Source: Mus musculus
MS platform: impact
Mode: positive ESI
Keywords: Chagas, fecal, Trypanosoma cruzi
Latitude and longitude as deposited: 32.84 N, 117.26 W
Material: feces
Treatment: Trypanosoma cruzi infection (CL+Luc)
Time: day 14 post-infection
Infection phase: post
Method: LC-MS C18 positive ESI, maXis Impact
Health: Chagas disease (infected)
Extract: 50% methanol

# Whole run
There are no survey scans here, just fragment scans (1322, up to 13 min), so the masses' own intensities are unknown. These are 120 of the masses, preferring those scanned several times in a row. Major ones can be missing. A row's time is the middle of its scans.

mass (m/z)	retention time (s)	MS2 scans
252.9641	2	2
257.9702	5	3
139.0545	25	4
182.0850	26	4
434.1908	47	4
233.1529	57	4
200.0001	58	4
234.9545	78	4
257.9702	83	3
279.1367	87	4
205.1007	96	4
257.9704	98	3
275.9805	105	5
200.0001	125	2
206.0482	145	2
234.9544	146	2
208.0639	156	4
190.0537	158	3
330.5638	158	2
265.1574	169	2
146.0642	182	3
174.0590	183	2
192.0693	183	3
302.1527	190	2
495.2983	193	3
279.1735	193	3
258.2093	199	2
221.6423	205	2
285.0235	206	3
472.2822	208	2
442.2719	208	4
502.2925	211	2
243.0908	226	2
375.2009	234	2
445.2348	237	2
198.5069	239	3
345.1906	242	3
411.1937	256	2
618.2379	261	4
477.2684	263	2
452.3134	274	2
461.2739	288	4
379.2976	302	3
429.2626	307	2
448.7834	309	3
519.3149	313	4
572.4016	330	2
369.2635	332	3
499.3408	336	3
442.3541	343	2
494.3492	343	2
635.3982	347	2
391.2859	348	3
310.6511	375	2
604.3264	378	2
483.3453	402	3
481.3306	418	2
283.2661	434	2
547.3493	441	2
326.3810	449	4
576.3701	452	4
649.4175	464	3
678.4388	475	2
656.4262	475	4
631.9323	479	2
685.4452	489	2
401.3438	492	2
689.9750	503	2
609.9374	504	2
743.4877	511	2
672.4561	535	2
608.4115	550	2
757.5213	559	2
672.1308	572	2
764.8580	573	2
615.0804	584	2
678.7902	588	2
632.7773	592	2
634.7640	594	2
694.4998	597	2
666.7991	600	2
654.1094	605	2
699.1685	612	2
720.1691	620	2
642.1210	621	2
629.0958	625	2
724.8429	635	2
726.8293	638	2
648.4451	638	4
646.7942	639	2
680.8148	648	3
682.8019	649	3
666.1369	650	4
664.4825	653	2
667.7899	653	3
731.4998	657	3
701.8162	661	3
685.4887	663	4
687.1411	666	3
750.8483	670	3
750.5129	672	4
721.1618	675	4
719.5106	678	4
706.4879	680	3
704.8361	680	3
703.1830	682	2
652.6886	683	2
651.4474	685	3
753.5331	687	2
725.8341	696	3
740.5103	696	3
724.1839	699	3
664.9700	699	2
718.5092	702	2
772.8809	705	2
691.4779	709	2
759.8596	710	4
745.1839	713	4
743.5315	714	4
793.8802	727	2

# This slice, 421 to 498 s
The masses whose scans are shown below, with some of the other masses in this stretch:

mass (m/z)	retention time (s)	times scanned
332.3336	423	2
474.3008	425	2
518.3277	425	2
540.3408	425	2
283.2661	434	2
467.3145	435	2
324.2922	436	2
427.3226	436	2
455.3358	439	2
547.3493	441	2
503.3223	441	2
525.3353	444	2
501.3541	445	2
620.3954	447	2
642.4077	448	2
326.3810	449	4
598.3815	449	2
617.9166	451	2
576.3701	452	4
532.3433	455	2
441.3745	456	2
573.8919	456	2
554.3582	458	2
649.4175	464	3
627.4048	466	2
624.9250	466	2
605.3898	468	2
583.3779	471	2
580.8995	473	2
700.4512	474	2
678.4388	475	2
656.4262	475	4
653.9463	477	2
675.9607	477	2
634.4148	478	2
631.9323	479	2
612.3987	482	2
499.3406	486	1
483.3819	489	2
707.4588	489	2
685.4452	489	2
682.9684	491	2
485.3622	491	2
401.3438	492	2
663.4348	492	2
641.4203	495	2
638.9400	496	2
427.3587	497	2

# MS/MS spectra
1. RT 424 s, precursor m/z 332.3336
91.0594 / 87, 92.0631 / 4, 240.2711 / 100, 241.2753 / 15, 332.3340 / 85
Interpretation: Benzyl-dimethyl-tetradecylammonium, CCCCCCCCCCCCCC[N+](C)(C)Cc1ccccc1 or a close isomer (C23H42N, [M]+).

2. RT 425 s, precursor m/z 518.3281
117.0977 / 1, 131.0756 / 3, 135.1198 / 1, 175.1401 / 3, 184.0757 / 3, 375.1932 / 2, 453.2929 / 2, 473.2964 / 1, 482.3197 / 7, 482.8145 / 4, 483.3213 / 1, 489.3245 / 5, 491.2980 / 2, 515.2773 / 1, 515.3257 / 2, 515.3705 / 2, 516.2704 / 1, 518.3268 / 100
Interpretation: Best ion formula, uncertain: C26H49NO7P+. A better scan would help confirm this.

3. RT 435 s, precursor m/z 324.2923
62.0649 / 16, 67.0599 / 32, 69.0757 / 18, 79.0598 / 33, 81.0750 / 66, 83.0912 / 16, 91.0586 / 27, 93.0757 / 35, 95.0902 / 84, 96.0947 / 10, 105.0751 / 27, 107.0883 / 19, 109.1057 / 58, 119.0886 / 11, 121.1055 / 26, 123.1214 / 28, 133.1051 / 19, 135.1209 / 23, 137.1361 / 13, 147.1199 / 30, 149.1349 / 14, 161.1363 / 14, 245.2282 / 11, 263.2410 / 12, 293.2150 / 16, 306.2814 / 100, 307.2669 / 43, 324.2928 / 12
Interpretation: Best ion formula, uncertain: C20H38NO2+. A better scan would help confirm this. Some main peaks are unassigned, so the spectrum may be mixed.

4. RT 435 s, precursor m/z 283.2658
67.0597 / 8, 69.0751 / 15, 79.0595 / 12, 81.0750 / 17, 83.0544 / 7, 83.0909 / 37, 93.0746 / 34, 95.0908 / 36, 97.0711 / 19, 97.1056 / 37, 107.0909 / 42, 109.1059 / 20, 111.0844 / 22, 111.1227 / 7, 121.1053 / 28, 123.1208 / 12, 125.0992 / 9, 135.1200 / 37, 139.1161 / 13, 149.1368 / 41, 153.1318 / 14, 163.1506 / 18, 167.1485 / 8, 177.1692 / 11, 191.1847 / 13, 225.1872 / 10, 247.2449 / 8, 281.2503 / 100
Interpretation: Best ion formula, uncertain: C18H35O2+. Some main peaks are unassigned, so the spectrum may be mixed.

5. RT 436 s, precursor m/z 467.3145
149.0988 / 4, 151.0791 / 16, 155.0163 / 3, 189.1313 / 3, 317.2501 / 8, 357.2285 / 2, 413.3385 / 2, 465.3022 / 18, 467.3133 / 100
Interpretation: Best ion formula, uncertain: C28H44NaO4+. A better scan would help confirm this.

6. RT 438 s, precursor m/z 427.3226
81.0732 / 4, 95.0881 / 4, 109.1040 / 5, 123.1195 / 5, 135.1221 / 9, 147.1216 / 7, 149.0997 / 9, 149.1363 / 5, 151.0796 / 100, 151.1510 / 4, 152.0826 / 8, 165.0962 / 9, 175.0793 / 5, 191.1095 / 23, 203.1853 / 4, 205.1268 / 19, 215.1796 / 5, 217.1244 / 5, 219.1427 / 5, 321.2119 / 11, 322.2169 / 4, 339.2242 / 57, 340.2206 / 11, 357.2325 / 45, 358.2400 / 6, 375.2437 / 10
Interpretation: Best ion formula, uncertain: C28H43O3+. Some main peaks are unassigned, so the spectrum may be mixed.

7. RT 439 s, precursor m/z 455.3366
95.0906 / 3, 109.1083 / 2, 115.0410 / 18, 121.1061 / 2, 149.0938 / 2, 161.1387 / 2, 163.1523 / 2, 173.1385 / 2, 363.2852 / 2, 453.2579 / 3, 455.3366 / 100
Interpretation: C24H48NaO6+; most likely C24H48O6 as [M+Na]+. No structure assigned. (p = 0.93). Likely class: Fatty Acyls. A better scan would help confirm this.
Annotated peaks:
  115.0410 C5H7O3+
  149.0938 C8H14NaO+
  455.3366 C24H48NaO6+ precursor

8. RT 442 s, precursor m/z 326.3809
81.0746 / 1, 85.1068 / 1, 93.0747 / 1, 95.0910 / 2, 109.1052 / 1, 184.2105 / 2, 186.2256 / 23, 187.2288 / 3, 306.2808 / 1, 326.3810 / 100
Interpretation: Best ion formula, uncertain: C22H48N+. A better scan would help confirm this.

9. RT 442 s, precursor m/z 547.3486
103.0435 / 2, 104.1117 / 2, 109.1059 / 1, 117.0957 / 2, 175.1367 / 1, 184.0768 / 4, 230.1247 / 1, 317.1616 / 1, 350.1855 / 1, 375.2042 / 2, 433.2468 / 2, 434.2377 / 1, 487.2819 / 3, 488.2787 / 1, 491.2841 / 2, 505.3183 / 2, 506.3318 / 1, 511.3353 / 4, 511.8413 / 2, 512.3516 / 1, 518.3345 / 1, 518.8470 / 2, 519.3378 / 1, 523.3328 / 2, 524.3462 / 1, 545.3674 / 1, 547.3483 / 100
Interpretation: Precursor loses C4H8 to 491.2841, C3H9N to 488.2787. No formula scored well. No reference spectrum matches.

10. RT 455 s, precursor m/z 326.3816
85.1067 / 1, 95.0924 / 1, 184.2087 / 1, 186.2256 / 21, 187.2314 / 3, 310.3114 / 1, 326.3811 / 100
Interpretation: Composition C22H48N+; not identified further. A better scan would help confirm this.

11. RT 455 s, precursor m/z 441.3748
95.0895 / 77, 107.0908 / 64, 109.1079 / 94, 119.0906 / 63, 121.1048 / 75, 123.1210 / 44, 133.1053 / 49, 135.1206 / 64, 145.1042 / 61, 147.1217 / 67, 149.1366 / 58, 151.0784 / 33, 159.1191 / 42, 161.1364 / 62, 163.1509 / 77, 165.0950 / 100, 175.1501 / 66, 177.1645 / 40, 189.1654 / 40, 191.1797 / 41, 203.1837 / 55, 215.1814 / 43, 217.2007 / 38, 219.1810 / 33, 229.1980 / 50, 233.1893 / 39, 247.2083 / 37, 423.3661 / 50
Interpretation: Composition C30H49O2+; not identified further. A better scan would help confirm this. Some main peaks are unassigned, so the spectrum may be mixed.

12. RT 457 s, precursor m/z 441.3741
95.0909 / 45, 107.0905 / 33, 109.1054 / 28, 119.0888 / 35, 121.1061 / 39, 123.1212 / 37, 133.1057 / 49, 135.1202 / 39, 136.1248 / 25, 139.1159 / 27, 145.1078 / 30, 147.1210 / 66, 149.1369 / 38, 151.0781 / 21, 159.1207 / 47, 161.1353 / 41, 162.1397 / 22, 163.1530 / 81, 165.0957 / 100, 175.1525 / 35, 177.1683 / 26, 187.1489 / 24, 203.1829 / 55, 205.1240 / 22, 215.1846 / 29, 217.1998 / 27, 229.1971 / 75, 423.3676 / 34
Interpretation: Best ion formula, uncertain: C30H49O2+. Some main peaks are unassigned, so the spectrum may be mixed.

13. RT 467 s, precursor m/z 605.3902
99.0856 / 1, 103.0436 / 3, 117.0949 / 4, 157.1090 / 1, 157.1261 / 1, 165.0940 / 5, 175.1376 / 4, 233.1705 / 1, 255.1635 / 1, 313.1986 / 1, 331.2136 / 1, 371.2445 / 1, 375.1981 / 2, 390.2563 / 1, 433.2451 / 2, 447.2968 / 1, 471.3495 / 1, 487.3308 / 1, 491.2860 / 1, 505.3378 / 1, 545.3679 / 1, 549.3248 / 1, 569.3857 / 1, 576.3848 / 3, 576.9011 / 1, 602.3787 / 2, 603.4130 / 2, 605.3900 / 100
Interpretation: Precursor loses C4H8 to 549.3248, C2H4O2 to 545.3679. No formula scored well. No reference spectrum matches.

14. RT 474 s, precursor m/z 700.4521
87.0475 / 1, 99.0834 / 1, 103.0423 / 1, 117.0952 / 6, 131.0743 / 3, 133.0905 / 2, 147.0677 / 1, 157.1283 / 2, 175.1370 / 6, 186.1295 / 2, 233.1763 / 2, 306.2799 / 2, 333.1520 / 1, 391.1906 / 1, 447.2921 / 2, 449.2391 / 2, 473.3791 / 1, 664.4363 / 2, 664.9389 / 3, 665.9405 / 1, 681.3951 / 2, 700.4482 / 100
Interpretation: Precursor loses 2 H2O to 664.4363. No formula scored well. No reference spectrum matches.

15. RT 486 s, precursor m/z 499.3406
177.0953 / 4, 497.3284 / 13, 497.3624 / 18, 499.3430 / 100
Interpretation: C29H48NaO5+; most likely C29H48O5 as [M+Na]+. No structure assigned.

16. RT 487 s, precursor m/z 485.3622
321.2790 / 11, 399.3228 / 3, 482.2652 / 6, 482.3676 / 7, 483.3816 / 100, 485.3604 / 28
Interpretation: Composition C29H50NaO4+; not identified further. This ion alone may not settle the call. Some main peaks are unassigned, so the spectrum may be mixed.

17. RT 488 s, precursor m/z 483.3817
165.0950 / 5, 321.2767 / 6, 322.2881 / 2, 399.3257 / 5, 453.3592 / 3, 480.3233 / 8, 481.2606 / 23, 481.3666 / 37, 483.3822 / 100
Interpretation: Best ion formula, uncertain: C30H52NaO3+. A better scan would help confirm this.

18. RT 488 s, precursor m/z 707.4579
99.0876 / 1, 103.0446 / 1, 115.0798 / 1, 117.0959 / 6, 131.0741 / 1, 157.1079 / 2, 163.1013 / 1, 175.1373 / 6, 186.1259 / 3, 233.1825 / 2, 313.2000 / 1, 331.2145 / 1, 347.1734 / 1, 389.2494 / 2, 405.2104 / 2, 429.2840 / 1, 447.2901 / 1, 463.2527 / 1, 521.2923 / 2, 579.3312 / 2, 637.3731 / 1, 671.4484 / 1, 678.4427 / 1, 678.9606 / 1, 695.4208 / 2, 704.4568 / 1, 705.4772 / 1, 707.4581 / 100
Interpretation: Best ion formula, uncertain: C34H68NaO13+. A better scan would help confirm this.

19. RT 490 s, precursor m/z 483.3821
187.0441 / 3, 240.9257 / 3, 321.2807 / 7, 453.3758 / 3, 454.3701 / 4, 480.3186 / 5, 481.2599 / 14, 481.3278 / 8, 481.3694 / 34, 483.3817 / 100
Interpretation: Best ion formula, uncertain: C30H52NaO3+. A better scan would help confirm this.

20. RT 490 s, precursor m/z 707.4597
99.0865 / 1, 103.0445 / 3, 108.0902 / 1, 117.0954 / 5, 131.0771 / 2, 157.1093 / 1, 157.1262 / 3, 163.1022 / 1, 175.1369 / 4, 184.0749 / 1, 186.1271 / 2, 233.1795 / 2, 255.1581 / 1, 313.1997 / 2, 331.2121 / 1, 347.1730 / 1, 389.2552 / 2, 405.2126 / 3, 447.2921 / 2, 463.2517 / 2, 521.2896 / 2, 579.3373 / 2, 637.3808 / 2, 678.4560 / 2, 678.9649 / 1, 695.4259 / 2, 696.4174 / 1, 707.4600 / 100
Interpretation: Best ion formula, uncertain: C34H68NaO13+. A better scan would help confirm this.

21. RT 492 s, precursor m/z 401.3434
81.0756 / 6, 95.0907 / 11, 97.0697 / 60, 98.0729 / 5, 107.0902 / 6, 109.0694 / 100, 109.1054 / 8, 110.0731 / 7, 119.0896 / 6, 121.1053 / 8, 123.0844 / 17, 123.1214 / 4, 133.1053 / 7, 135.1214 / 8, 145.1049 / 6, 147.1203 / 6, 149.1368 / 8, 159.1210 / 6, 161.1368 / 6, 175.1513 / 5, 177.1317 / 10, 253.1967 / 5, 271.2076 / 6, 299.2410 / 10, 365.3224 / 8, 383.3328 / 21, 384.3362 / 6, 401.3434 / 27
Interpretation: C27H45O2+; most likely C27H44O2 as [M+H]+. No structure assigned. Some main peaks are unassigned, so the spectrum may be mixed.

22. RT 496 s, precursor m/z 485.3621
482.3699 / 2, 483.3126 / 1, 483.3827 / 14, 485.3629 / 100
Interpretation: Composition C29H50NaO4+; not identified further. This ion alone may not settle the call.

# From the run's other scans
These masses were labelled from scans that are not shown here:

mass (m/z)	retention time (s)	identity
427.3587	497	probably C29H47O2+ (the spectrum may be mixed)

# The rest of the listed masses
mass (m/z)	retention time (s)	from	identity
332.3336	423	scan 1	likely Benzyl-dimethyl-tetradecylammonium or an isomer, C23H42N [M]+, usually a lab contaminant
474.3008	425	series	probably an ethoxylated polymer, in a series 44.026 Da apart in neutral mass
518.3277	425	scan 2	tentatively C26H49NO7P+, in a PEG-type series, so probably a contaminant
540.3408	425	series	probably an ethoxylated polymer, in a series 44.026 Da apart in neutral mass
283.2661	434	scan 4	tentatively C18H35O2+ (the spectrum may be mixed)
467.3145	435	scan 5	tentatively C28H44NaO4+
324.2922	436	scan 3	tentatively C20H38NO2+ (the spectrum may be mixed)
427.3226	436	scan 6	tentatively C28H43O3+ (the spectrum may be mixed)
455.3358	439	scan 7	probably C24H48O6 [M+Na]+
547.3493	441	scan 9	unassigned
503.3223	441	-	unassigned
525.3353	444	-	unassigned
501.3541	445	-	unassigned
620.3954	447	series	probably an ethoxylated polymer, in a series 44.026 Da apart in neutral mass
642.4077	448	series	probably an ethoxylated polymer, in a series 44.026 Da apart in neutral mass
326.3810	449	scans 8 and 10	tentatively C22H48N+
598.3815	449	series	probably an ethoxylated polymer, in a series 44.026 Da apart in neutral mass
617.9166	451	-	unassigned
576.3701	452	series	probably an ethoxylated polymer, in a series 44.026 Da apart in neutral mass
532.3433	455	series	probably an ethoxylated polymer, in a series 44.026 Da apart in neutral mass
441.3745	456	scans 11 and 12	probably C30H49O2+ (the spectrum may be mixed)
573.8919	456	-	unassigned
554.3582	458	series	probably an ethoxylated polymer, in a series 44.026 Da apart in neutral mass
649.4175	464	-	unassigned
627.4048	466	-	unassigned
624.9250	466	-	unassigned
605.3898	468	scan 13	unassigned
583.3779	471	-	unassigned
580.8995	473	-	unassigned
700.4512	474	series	probably an ethoxylated polymer, in a series 44.026 Da apart in neutral mass
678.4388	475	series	probably an ethoxylated polymer, in a series 44.026 Da apart in neutral mass
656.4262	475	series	probably an ethoxylated polymer, in a series 44.026 Da apart in neutral mass
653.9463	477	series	probably an ethoxylated polymer, in a series 44.026 Da apart in neutral mass
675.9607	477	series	probably an ethoxylated polymer, in a series 44.026 Da apart in neutral mass
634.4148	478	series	probably an ethoxylated polymer, in a series 44.026 Da apart in neutral mass
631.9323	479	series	probably an ethoxylated polymer, in a series 44.026 Da apart in neutral mass
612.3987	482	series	probably an ethoxylated polymer, in a series 44.026 Da apart in neutral mass
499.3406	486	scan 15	probably C29H48O5 [M+Na]+
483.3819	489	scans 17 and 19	tentatively C30H52NaO3+
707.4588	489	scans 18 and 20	tentatively C34H68NaO13+, in a PEG-type series, so probably a contaminant
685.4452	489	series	probably an ethoxylated polymer, in a series 44.026 Da apart in neutral mass
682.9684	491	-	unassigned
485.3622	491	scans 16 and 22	probably C29H50NaO4+ (the spectrum may be mixed)
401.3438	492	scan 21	probably C27H44O2 [M+H]+ (the spectrum may be mixed)
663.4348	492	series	probably an ethoxylated polymer, in a series 44.026 Da apart in neutral mass
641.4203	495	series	probably an ethoxylated polymer, in a series 44.026 Da apart in neutral mass
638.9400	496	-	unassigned